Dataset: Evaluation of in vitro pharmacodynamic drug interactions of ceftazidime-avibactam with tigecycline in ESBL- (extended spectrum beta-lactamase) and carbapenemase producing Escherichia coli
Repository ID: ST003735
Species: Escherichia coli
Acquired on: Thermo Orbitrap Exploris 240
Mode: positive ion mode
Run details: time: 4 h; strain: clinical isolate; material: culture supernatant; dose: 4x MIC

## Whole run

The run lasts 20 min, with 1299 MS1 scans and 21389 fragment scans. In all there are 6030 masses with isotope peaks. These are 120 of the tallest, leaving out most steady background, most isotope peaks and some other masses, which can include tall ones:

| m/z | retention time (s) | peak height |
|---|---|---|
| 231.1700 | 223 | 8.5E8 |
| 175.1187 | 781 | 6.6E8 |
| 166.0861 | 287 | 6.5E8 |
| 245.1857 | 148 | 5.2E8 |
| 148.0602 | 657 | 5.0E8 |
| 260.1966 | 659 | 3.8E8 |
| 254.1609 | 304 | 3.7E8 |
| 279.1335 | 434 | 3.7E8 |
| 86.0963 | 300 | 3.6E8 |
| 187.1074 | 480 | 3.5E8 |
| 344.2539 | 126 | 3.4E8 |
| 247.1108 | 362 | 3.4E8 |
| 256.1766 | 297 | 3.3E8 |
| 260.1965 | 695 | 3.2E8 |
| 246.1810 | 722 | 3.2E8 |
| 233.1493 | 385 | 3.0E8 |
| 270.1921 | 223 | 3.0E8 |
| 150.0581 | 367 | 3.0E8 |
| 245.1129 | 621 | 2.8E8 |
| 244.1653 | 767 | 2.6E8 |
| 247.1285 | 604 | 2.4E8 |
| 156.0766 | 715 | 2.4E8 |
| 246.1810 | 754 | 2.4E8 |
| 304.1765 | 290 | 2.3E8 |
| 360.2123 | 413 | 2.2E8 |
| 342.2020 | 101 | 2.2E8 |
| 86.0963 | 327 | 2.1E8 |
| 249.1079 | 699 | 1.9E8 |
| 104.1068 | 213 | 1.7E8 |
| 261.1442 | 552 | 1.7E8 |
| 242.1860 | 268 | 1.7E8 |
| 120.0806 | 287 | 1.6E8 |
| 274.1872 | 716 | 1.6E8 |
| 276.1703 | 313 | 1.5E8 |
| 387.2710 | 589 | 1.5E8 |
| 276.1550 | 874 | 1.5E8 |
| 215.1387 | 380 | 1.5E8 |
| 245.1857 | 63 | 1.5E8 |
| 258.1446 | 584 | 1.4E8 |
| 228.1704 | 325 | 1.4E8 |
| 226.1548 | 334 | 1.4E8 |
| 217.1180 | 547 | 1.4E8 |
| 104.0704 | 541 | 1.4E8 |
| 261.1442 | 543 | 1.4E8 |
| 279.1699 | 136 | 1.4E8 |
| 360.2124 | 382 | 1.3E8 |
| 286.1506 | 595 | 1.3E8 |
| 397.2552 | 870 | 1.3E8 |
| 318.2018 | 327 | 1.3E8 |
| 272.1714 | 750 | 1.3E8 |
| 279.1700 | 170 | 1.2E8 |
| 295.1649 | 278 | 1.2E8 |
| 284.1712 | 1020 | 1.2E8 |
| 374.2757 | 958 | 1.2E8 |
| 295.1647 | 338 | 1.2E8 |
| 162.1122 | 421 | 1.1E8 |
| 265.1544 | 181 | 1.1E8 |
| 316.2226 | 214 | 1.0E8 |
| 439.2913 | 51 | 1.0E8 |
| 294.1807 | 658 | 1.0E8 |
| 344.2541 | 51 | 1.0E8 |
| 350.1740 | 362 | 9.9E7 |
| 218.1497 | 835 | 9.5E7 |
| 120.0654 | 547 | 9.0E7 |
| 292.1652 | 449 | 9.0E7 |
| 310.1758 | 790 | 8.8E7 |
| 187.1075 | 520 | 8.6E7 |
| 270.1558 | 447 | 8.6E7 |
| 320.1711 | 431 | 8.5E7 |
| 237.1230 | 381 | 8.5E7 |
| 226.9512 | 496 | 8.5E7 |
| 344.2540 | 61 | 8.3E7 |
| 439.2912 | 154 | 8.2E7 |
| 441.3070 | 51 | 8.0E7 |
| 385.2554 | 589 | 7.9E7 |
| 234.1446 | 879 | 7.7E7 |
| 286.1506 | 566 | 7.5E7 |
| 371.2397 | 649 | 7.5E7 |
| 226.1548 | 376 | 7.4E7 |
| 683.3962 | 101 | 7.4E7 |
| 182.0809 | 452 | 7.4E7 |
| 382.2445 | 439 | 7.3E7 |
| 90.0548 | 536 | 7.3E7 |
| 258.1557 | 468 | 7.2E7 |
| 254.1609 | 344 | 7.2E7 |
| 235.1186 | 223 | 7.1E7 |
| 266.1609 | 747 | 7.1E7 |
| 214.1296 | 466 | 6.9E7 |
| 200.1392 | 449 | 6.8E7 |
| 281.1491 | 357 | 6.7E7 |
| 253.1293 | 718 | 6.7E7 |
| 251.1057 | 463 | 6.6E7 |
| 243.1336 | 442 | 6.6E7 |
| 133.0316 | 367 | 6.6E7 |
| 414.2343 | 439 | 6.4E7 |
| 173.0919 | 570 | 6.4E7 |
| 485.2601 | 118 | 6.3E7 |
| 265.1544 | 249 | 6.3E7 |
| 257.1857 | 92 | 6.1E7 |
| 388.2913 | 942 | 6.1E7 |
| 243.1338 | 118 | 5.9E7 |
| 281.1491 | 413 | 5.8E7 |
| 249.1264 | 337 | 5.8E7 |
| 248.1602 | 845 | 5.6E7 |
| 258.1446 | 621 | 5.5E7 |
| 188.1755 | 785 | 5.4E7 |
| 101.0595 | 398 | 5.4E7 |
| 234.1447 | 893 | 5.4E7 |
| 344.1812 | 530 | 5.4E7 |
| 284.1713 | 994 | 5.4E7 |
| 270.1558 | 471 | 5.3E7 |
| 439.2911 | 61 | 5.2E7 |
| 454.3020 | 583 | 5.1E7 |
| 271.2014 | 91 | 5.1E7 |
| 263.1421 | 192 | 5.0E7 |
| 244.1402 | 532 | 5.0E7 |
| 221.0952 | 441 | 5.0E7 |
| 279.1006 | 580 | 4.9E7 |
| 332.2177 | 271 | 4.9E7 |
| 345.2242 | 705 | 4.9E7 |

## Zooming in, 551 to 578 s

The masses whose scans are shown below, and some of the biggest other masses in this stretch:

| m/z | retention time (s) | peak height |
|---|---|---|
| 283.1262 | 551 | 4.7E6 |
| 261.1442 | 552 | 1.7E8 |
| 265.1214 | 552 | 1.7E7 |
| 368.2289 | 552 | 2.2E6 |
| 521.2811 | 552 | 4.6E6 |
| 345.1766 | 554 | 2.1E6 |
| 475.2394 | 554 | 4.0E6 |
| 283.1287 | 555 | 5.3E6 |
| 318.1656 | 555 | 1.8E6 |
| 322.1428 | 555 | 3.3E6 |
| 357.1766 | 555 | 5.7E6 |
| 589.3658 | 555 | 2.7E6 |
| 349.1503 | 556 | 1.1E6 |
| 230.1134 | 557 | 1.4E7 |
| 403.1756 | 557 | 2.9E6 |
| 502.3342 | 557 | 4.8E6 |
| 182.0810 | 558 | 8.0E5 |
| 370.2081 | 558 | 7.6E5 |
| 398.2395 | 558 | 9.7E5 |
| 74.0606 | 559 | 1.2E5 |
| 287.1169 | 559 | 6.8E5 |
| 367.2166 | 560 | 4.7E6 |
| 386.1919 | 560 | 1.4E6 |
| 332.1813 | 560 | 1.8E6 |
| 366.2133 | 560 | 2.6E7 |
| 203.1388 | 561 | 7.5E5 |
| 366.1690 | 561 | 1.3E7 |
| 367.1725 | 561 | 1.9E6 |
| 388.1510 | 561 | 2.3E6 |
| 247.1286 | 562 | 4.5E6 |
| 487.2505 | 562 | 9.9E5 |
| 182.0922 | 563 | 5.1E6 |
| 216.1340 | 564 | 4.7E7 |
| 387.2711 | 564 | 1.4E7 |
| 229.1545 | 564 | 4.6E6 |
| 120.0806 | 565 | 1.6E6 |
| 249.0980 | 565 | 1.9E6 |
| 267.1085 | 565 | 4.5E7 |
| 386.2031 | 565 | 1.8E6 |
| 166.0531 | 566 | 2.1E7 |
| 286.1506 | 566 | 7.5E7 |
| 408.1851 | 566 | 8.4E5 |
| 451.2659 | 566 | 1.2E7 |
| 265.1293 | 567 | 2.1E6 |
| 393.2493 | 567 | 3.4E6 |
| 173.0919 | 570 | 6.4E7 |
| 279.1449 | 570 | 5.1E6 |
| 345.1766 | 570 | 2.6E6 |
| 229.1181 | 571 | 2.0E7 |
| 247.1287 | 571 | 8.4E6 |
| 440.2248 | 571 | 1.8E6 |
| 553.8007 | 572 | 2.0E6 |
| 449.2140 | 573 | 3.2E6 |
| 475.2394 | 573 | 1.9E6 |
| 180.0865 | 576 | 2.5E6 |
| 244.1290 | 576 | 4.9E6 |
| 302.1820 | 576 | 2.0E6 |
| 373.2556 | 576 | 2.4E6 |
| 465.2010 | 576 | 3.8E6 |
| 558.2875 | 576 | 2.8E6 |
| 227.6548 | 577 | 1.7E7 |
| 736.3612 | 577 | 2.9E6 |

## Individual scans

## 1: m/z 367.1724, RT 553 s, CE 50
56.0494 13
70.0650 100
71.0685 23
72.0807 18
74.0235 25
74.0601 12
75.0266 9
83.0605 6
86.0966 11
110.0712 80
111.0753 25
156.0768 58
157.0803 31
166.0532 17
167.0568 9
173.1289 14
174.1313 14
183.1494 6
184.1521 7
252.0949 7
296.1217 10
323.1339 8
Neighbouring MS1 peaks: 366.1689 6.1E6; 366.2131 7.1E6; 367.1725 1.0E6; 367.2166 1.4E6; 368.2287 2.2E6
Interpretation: Ion C14H28N3O6S+, likely [M+H]+ of C14H27N3O6S; structure open. The selected precursor is its M+1 isotope peak. (p = 0.92) The spectrum may be mixed.

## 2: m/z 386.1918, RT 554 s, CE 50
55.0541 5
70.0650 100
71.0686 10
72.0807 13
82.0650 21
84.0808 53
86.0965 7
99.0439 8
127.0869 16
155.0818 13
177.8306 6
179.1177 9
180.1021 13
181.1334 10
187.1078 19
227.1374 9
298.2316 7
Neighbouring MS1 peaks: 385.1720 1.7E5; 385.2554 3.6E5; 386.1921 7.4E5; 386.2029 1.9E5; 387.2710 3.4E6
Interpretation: Best ion formula, uncertain: C17H28N3O7+. The call may need more than this one scan. (p = 0.64).
Peak assignments:
55.0541: C4H7+
70.0650: C4H8N+
72.0807: C4H10N+
82.0650: C5H8N+
84.0808: C5H10N+
86.0965: C5H12N+
99.0439: C5H7O2+
127.0869: C6H11N2O+
155.0818: C7H11N2O2+
179.1177: C10H15N2O+
180.1021: C10H14NO2+
181.1334: C10H17N2O+
187.1078: C8H15N2O3+

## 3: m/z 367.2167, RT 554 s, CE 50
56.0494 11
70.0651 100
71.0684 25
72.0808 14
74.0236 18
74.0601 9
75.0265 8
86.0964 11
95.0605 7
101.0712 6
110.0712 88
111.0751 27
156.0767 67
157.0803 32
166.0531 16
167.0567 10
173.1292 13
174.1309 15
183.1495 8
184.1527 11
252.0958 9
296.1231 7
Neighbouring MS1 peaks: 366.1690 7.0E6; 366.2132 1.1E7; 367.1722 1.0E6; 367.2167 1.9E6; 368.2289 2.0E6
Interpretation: Tentatively CCC(C)C(NC(=O)C1CCCN1)C(=O)NC(Cc1cnc[nH]1)C(=O)O or a related isomer (C17H27N5O4, [M+H]+). The selected precursor is its M+1 isotope peak. (p = 0.50)

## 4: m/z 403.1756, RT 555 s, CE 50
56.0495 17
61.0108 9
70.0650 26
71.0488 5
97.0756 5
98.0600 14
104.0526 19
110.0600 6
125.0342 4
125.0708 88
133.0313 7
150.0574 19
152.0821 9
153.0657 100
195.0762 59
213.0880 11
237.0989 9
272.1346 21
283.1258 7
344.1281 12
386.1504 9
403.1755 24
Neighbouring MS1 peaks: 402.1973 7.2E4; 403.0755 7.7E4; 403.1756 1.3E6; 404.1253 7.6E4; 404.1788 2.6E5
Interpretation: Candidate ion formulas, none certain: C23H23N4O3+, score 0.57; C15H27N6O5S+, score 0.43. If right, neutral C23H22N4O3, [M+H]+. Under C23H23N4O3+: assigned ions: 386.1504 C23H20N3O3+, 344.1281 C22H18NO3+, 237.0989 C10H13N4O3+, 195.0762 C9H11N2O3+, 153.0657 C7H9N2O2+, 152.0821 C7H10N3O+, 125.0708 C6H9N2O+, 125.0342 C5H5N2O2+, 110.0600 C6H8NO+, 98.0600 C5H8NO+, 97.0756 C5H9N2+, 71.0488 C4H7O+, 70.0650 C4H8N+, 56.0495 C3H6N+.

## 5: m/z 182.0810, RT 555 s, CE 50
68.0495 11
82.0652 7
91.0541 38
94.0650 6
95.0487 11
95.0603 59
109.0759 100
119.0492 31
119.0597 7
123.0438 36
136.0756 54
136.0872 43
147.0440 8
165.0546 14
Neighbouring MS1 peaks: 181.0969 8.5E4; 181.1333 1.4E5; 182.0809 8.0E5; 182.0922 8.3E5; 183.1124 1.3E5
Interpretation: [M+H]+ of C9H11NO3, probably Tyrosine, NC(Cc1ccc(O)cc1)C(=O)O. The spectrum may be mixed.

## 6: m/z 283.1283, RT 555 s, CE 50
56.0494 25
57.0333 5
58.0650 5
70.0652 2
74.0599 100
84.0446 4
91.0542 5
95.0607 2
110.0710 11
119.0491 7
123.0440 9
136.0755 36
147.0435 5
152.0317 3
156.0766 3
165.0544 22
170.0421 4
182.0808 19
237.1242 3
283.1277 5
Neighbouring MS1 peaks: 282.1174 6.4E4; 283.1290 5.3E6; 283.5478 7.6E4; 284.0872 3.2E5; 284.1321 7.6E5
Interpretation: Likely Thr-Tyr, CC(O)C(N)C(=O)NC(Cc1ccc(O)cc1)C(=O)O or a close isomer (C13H18N2O5, [M+H]+). (p = 0.74). Class: Carboxylic acids and derivatives.
Peak assignments:
56.0494: C3H6N+
57.0333: C3H5O+
58.0650: C3H8N+
74.0599: C3H8NO+
84.0446: C4H6NO+
91.0542: C7H7+
119.0491: C8H7O+
123.0440: C7H7O2+
136.0755: C8H10NO+
147.0435: C9H7O2+
165.0544: C9H9O3+
182.0808: C9H12NO3+
283.1277: precursor

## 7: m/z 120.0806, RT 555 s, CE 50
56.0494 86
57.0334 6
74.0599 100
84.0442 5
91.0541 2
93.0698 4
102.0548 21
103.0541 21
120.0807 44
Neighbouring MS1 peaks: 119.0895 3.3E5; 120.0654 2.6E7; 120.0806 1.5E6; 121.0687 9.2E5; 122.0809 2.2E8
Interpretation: The ion is C8H10N+. Possibly formed in the source. The spectrum may be mixed.

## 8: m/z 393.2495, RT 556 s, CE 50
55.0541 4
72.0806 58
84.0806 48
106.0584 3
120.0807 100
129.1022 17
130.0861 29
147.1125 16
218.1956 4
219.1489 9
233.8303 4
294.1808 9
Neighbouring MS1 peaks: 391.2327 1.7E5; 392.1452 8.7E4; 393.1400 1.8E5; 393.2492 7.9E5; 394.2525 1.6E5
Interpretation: Tentatively valylphenylalanyllysine, CC(C)C(N)C(=O)NC(Cc1ccccc1)C(=O)NC(CCCCN)C(=O)O or a related isomer (C20H32N4O4, [M+H]+). (p = 0.69). Class: Polypeptides.
Peak assignments:
55.0541: C4H7+
72.0806: C4H10N+
84.0806: C5H10N+
120.0807: C8H10N+
129.1022: C6H13N2O+
130.0861: C6H12NO2+
147.1125: C6H15N2O2+
219.1489: C13H19N2O+
294.1808: C15H24N3O3+ (loss of C5H9NO)

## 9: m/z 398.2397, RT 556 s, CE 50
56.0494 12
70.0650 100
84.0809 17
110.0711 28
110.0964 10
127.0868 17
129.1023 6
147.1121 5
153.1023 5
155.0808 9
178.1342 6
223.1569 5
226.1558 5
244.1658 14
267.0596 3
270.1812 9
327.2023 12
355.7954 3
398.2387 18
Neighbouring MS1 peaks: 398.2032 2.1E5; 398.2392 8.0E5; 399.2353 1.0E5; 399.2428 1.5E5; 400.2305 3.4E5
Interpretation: Ion C18H32N5O5+, likely [M+H]+ of C18H31N5O5; structure open. (p = 0.89). Class: Polypeptides.
Chance of each structure for C18H31N5O5 [M+H]+:
NCCCCC(NC(=O)C1CCCN1C(=O)C1CCCN1C(=O)CN)C(=O)O (in silico): 0.13
NCCCCC(NC(=O)C1CCCN1C(=O)CNC(=O)C1CCCN1)C(=O)O (in silico): 0.04
none of these: 0.83
Peak assignments:
56.0494: C3H6N+
70.0650: C4H8N+
84.0809: C5H10N+
110.0711: C5H8N3+
110.0964: C7H12N+
127.0868: C6H11N2O+
129.1023: C6H13N2O+
147.1121: C6H15N2O2+
153.1023: C8H13N2O+
155.0808: C7H11N2O2+
178.1342: C10H16N3+
244.1658: C11H22N3O3+
270.1812: C13H24N3O3+
327.2023: C15H27N4O4+ (loss of C3H5NO)
398.2387: precursor

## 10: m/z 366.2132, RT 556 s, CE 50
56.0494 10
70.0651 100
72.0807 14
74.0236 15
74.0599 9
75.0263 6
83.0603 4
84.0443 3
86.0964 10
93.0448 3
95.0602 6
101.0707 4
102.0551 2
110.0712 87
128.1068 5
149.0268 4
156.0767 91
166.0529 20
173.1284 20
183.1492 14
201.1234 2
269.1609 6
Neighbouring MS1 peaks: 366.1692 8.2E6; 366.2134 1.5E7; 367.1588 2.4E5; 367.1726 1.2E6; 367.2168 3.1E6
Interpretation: Tentatively CCC(C)C(NC(=O)C1CCCN1)C(=O)NC(Cc1cnc[nH]1)C(=O)O or a related isomer (C17H27N5O4, [M+H]+). (p = 0.51).
Chance of each structure for C17H27N5O4 [M+H]+:
CCC(C)C(NC(=O)C1CCCN1)C(=O)NC(Cc1cnc[nH]1)C(=O)O: 0.18
CC(C)CC(NC(=O)C1CCCN1)C(=O)NC(Cc1cnc[nH]1)C(=O)O: 0.08
none of these: 0.74
Peak assignments:
56.0494: C3H6N+
70.0651: C4H8N+
72.0807: C4H10N+
74.0236: C2H4NO2+
74.0599: C3H8NO+
86.0964: C5H12N+
95.0602: C5H7N2+
110.0712: C5H8N3+
128.1068: C7H14NO+
156.0767: C6H10N3O2+
166.0529: C11H6N2+•
173.1284: C8H17N2O2+
183.1492: C10H19N2O+
269.1609: C12H21N4O3+ (loss of C5H7NO)

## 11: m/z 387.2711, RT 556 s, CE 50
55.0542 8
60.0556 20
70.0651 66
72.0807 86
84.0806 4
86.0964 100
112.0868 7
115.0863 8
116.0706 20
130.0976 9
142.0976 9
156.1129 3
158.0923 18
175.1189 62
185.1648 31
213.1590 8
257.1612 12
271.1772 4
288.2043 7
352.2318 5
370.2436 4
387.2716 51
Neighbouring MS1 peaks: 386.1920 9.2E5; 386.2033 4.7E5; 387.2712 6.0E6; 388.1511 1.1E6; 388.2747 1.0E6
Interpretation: Tentatively VIR, CCC(C)C(NC(=O)C(N)C(C)C)C(=O)NC(CCCN=C(N)N)C(=O)O or a related isomer (C17H34N6O4, [M+H]+). (p = 0.52). Class: Polypeptides.
Chance of each structure for C17H34N6O4 [M+H]+:
VIR, CCC(C)C(NC(=O)C(N)C(C)C)C(=O)NC(CCCN=C(N)N)C(=O)O: 0.18
valylleucylarginine, CC(C)CC(NC(=O)C(N)C(C)C)C(=O)NC(CCCN=C(N)N)C(=O)O: 0.10
none of these: 0.72
Peak assignments:
55.0542: C4H7+
70.0651: C4H8N+
72.0807: C4H10N+
84.0806: C5H10N+
86.0964: C5H12N+
112.0868: C5H10N3+
115.0863: C5H11N2O+
116.0706: C5H10NO2+
130.0976: C5H12N3O+
142.0976: C6H12N3O+
158.0923: C6H12N3O2+
175.1189: C6H15N4O2+
185.1648: C10H21N2O+
213.1590: C11H21N2O2+
257.1612: C11H21N4O3+
387.2716: precursor

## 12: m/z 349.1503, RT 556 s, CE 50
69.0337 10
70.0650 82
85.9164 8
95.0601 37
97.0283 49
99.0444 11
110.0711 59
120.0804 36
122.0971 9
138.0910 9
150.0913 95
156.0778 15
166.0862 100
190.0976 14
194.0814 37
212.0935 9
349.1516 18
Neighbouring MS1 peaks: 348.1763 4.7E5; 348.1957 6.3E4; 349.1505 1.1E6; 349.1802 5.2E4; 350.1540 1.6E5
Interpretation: Best ion formula, uncertain: C16H21N4O5+. (p = 0.86). Class: Carboxylic acids and derivatives.
Peak assignments:
69.0337: C4H5O+
70.0650: C4H8N+
95.0601: C5H7N2+
97.0283: C5H5O2+
99.0444: C5H7O2+
110.0711: C5H8N3+
120.0804: C8H10N+
122.0971: C8H12N+
138.0910: C8H12NO+
150.0913: C9H12NO+
166.0862: C9H12NO2+
190.0976: C10H12N3O+
194.0814: C10H12NO3+
349.1516: precursor

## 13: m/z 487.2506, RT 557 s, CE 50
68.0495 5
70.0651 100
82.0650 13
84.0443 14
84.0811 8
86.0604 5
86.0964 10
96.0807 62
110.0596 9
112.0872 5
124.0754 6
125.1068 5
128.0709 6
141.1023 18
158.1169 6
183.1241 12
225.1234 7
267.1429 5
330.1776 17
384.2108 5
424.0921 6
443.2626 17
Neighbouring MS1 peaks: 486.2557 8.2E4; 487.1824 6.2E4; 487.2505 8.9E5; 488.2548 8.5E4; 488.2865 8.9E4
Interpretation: Tentatively Pro-Gln, NC(=O)CCC(NC(=O)C1CCCN1)C(=O)O or a related isomer (C10H17N3O4, [2M+H]+). This ion alone may not settle the call. (p = 0.63).
Peak assignments:
68.0495: C4H6N+
70.0651: C4H8N+
82.0650: C5H8N+
84.0443: C4H6NO+
84.0811: C5H10N+
86.0604: C4H8NO+
86.0964: C5H12N+
96.0807: C6H10N+
110.0596: C6H8NO+
112.0872: C5H10N3+
124.0754: C7H10NO+
125.1068: C7H13N2+
128.0709: C6H10NO2+
141.1023: C7H13N2O+
158.1169: C8H16NO2+
183.1241: C8H15N4O+
225.1234: C11H17N2O3+
267.1429: C11H23O7+
330.1776: C13H24N5O5+

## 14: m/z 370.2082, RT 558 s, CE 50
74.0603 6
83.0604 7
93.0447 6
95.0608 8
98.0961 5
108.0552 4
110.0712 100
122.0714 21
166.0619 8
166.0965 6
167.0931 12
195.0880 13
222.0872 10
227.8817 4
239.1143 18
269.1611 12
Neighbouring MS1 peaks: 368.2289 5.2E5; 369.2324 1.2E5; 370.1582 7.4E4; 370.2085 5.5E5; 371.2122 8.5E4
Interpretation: Tentatively CCC(C)C(NC(=O)C(Cc1cnc[nH]1)NC(=O)C(N)C(C)O)C(=O)O or a related isomer (C16H27N5O5, [M+H]+). (p = 0.51). Class: Polypeptides.
Peak assignments:
74.0603: C3H8NO+
83.0604: C4H7N2+
93.0447: C5H5N2+
95.0608: C5H7N2+
98.0961: C6H12N+
108.0552: C5H6N3+
110.0712: C5H8N3+
122.0714: C6H8N3+
166.0965: C8H12N3O+
167.0931: C7H11N4O+
195.0880: C8H11N4O2+
222.0872: C10H12N3O3+
239.1143: C10H15N4O3+
269.1611: C12H21N4O3+

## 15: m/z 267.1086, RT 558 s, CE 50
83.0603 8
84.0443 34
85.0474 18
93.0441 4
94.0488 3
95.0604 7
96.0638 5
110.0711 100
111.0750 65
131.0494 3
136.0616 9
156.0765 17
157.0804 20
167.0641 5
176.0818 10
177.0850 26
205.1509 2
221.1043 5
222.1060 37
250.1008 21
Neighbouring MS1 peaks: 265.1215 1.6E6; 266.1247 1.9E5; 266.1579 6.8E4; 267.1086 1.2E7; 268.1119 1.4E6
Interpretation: Ion C11H15N4O4+, likely [M+H]+ of C11H14N4O4; structure open.

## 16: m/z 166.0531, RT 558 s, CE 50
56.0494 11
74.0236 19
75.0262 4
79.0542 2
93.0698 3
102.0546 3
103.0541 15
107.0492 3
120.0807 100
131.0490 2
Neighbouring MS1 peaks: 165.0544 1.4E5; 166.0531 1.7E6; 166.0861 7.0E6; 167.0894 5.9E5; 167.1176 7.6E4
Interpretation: Best ion formula, uncertain: C5H12NO3S+. A better scan would help confirm this. Some main peaks are unassigned, so the spectrum may be mixed. The spectrum may be mixed.

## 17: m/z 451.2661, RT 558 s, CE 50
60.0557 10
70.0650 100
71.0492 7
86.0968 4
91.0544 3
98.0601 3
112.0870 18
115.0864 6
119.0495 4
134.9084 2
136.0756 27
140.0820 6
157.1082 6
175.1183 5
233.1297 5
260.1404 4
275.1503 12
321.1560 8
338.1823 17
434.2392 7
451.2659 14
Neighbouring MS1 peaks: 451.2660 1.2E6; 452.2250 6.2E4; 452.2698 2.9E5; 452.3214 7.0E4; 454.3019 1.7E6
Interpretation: Tentatively Arg-Tyr-Ile, CCC(C)C(NC(=O)C(Cc1ccc(O)cc1)NC(=O)C(N)CCCN=C(N)N)C(=O)O or a related isomer (C21H34N6O5, [M+H]+). (p = 0.52). Class: Polypeptides.
Peak assignments:
70.0650: C4H8N+
71.0492: C4H7O+
86.0968: C5H12N+
112.0870: C5H10N3+
115.0864: C5H11N2O+
136.0756: C8H10NO+
140.0820: C6H10N3O+
157.1082: C6H13N4O+
175.1183: C6H15N4O2+
275.1503: C14H19N4O2+
321.1560: C15H21N4O4+
338.1823: C15H24N5O4+
434.2392: C21H32N5O5+ (loss of NH3)
451.2659: precursor

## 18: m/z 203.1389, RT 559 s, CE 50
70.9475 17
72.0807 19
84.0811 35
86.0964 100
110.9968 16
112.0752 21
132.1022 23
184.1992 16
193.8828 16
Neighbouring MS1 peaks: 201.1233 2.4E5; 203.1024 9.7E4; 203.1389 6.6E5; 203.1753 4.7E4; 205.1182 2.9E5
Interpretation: Ion C9H19N2O3+, likely [M+H]+ of C9H18N2O3; structure open. (p = 0.89). Class: Carboxylic acids and derivatives.
Chance of each structure for C9H18N2O3 [M+H]+:
Ala-Ile, CCC(C)C(NC(=O)C(C)N)C(=O)O: 0.20
Leu-ala, CC(C)CC(N)C(=O)NC(C)C(=O)O: 0.06
Ala-Leu, CC(C)CC(NC(=O)C(C)N)C(=O)O: 0.04
none of these: 0.70
Peak assignments:
72.0807: C4H10N+
84.0811: C5H10N+
86.0964: C5H12N+
112.0752: C6H10NO+ (loss of C3H9NO2)
132.1022: C6H14NO2+ (loss of C3H5NO)

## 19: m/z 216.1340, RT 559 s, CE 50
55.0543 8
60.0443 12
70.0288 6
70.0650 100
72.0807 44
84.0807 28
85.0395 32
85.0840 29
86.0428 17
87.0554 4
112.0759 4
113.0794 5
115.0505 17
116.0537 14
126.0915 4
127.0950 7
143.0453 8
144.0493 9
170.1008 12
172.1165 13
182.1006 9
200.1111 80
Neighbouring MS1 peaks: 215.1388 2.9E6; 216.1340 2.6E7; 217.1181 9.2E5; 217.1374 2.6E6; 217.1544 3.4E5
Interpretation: Best ion formula, uncertain: C9H18N3O3+. (p = 0.87).
Peak assignments:
55.0543: C4H7+
60.0443: C2H6NO+
70.0288: C3H4NO+
70.0650: C4H8N+
72.0807: C4H10N+
84.0807: C5H10N+
85.0395: C3H5N2O+
115.0505: C4H7N2O2+
126.0915: C7H12NO+ (loss of C2H6N2O2)
143.0453: C5H7N2O3+ (loss of C4H11N)

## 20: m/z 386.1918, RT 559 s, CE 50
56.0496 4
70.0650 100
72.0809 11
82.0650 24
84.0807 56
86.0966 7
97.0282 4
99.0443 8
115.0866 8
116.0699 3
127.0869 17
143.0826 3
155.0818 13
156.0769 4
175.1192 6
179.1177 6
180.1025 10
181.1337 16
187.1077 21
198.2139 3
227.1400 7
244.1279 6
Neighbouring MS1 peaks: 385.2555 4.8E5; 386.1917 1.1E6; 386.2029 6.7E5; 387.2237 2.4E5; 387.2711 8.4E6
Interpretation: Best ion formula, uncertain: C17H28N3O7+. The call may need more than this one scan. (p = 0.64).
Peak assignments:
70.0650: C4H8N+
72.0809: C4H10N+
82.0650: C5H8N+
84.0807: C5H10N+
86.0966: C5H12N+
99.0443: C5H7O2+
115.0866: C5H11N2O+
127.0869: C6H11N2O+
155.0818: C7H11N2O2+
156.0769: C6H10N3O2+
179.1177: C10H15N2O+
180.1025: C10H14NO2+
181.1337: C10H17N2O+
187.1077: C8H15N2O3+

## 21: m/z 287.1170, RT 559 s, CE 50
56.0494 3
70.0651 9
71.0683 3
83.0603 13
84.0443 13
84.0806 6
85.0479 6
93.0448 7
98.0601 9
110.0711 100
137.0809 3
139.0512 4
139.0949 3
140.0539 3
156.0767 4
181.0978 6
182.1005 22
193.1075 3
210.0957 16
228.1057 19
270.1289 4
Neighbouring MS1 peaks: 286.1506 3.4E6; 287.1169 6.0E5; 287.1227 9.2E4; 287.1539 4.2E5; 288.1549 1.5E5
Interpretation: Ion C11H19N4O3S+, likely [M+H]+ of C11H18N4O3S; structure open. (p = 0.76).
Chance of each structure for C11H18N4O3S [M+H]+:
Histidylmethionine, CSCCC(NC(=O)C(N)Cc1c[nH]cn1)C(=O)O: 0.34
none of these: 0.66
Peak assignments:
70.0651: C4H8N+
83.0603: C4H7N2+
84.0443: C4H6NO+
84.0806: C5H10N+
93.0448: C5H5N2+
98.0601: C5H8NO+
110.0711: C5H8N3+
156.0767: C6H10N3O2+
181.0978: C9H13N2O2+
182.1005: C10H16NS+

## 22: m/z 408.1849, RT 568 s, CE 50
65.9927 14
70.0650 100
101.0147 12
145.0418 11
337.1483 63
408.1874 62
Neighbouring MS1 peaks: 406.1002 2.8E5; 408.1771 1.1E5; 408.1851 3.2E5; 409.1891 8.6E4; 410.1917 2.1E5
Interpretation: The ion is C16H27N5NaO6+. This ion alone may not settle the call. (p = 0.93).
Peak assignments:
70.0650: C4H8N+
337.1483: C13H22N4NaO5+ (loss of C3H5NO)
408.1874: precursor

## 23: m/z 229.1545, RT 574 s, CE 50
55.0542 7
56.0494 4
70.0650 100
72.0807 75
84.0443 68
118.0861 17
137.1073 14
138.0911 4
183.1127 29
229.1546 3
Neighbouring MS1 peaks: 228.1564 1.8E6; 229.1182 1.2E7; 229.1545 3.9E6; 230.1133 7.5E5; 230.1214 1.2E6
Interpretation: Ion C11H21N2O3+, likely [M+H]+ of C11H20N2O3; structure open. (p = 0.86) Class: Carboxylic acids and derivatives. The spectrum may be mixed.
Peak assignments:
55.0542: C4H7+
56.0494: C3H6N+
70.0650: C4H8N+
72.0807: C4H10N+
84.0443: C4H6NO+
118.0861: C5H12NO2+
137.1073: C8H13N2+ (loss of C3H8O3)
183.1127: C9H15N2O2+ (loss of C2H6O)
229.1546: precursor

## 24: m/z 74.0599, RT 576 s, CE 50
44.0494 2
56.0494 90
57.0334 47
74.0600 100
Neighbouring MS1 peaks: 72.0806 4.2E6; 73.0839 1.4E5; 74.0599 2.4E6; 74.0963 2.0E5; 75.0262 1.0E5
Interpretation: Ion C3H8NO+, likely [M+H]+ of C3H7NO; structure open. (p = 0.89).
Chance of each structure for C3H7NO [M+H]+:
Aminoacetone, CC(=O)CN: 0.22
Propanamide, CCC(N)=O: 0.09
2-aminoprop-2-en-1-ol, C=C(N)CO: 0.03
none of these: 0.66
Peak assignments:
56.0494: C3H6N+ (loss of H2O)
57.0334: C3H5O+ (loss of NH3)
74.0600: precursor

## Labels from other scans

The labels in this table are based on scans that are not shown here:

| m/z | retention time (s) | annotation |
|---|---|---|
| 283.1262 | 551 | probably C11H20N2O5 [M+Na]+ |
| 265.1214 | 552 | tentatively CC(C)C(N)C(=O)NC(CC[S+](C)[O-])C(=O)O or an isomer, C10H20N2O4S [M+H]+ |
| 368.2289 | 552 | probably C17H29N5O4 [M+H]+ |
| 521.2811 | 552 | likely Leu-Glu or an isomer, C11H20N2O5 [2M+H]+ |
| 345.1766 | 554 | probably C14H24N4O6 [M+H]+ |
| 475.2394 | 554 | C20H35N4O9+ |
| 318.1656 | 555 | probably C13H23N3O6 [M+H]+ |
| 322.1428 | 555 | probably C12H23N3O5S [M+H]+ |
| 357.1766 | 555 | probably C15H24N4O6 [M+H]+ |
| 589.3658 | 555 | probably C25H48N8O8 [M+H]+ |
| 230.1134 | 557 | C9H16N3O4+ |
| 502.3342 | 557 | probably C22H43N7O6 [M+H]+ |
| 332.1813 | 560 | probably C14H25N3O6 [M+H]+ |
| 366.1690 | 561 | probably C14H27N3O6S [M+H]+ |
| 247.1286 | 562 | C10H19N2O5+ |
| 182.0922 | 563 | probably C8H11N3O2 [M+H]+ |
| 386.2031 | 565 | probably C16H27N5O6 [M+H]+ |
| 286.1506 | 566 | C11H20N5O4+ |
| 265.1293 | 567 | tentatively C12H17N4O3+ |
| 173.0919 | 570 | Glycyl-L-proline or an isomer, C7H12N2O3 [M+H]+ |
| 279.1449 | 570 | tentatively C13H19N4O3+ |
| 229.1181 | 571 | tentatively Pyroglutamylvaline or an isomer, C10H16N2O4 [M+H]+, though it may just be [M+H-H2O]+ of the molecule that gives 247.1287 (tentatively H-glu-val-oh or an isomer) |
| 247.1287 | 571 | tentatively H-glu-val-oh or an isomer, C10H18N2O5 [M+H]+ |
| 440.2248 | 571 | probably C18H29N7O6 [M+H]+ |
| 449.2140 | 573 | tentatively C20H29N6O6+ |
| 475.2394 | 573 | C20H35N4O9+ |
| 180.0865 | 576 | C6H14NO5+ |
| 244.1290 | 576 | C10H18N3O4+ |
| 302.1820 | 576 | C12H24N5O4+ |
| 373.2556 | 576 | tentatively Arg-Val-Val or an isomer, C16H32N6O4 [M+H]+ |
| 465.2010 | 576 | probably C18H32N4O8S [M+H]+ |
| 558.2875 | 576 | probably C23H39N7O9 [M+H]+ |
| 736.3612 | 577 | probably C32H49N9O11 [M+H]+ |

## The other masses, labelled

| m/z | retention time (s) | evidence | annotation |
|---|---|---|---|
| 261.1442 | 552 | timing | probably [M+H]+ of the molecule that gives 521.2811 (likely Leu-Glu or an isomer) |
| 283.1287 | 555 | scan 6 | likely Thr-Tyr or an isomer, C13H18N2O5 [M+H]+ |
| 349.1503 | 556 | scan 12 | tentatively C16H21N4O5+ |
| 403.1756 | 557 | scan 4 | unassigned |
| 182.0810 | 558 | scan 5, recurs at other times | likely Tyrosine, C9H11NO3 [M+H]+ (the spectrum may be mixed) (perhaps background, or a peak's tail) |
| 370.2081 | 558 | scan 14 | tentatively CCC(C)C(NC(=O)C(Cc1cnc[nH]1)NC(=O)C(N)C(C)O)C(=O)O or an isomer, C16H27N5O5 [M+H]+ |
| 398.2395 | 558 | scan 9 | probably C18H31N5O5 [M+H]+ |
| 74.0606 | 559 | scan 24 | probably C3H7NO [M+H]+ |
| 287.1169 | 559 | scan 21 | probably C11H18N4O3S [M+H]+ |
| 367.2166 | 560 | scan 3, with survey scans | probably an isotope peak of 366.2133 |
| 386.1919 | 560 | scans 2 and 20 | tentatively C17H28N3O7+ |
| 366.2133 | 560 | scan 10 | tentatively CCC(C)C(NC(=O)C1CCCN1)C(=O)NC(Cc1cnc[nH]1)C(=O)O or an isomer, C17H27N5O4 [M+H]+ |
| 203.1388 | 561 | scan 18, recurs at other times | probably C9H18N2O3 [M+H]+ (perhaps background, or a peak's tail) |
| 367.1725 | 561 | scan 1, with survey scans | probably an isotope peak of 366.1690 |
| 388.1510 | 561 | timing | probably [M+Na]+ of the molecule that gives 366.1690 (C14H27N3O6S) |
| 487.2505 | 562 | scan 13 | tentatively Pro-Gln or an isomer, C10H17N3O4 [2M+H]+ |
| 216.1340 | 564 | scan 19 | tentatively C9H18N3O3+ |
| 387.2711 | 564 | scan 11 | tentatively VIR or an isomer, C17H34N6O4 [M+H]+ |
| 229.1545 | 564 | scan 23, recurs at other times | probably C11H20N2O3 [M+H]+ (the spectrum may be mixed) (perhaps background, or a peak's tail) |
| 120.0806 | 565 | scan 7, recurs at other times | probably C8H10N+ (the spectrum may be mixed) (perhaps background, or a peak's tail) |
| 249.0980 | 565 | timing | probably [M+H-H2O]+ of the molecule that gives 267.1085 (C11H14N4O4) |
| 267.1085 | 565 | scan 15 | probably C11H14N4O4 [M+H]+ |
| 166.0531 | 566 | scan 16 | tentatively C5H12NO3S+ (the spectrum may be mixed) |
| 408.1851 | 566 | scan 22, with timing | probably [M+Na]+ of the molecule that gives 386.2031 (C16H27N5O6) |
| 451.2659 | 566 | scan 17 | tentatively Arg-Tyr-Ile or an isomer, C21H34N6O5 [M+H]+ |
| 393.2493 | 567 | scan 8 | tentatively valylphenylalanyllysine or an isomer, C20H32N4O4 [M+H]+ |
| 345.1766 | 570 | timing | probably [2M+H]+ of the molecule that gives 173.0919 (Glycyl-L-proline or an isomer) |
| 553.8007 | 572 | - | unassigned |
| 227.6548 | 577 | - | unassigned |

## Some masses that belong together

- At 552 s, 2 masses probably come from one molecule, likely Leu-Glu or an isomer (C11H20N2O5): 521.2811 [2M+H]+ and 261.1442 [M+H]+.
- At 561 s, 2 masses probably come from one molecule, C14H27N3O6S: 366.1690 [M+H]+ and 388.1510 [M+Na]+.
- At 565 s, 2 masses probably come from one molecule, C11H14N4O4: 267.1085 [M+H]+ and 249.0980 [M+H-H2O]+.
- At 565 s, 2 masses probably come from one molecule, C16H27N5O6: 386.2031 [M+H]+ and 408.1851 [M+Na]+.
- At 570 s, 2 masses probably come from one molecule, Glycyl-L-proline or an isomer (C7H12N2O3): 173.0919 [M+H]+ and 345.1766 [2M+H]+.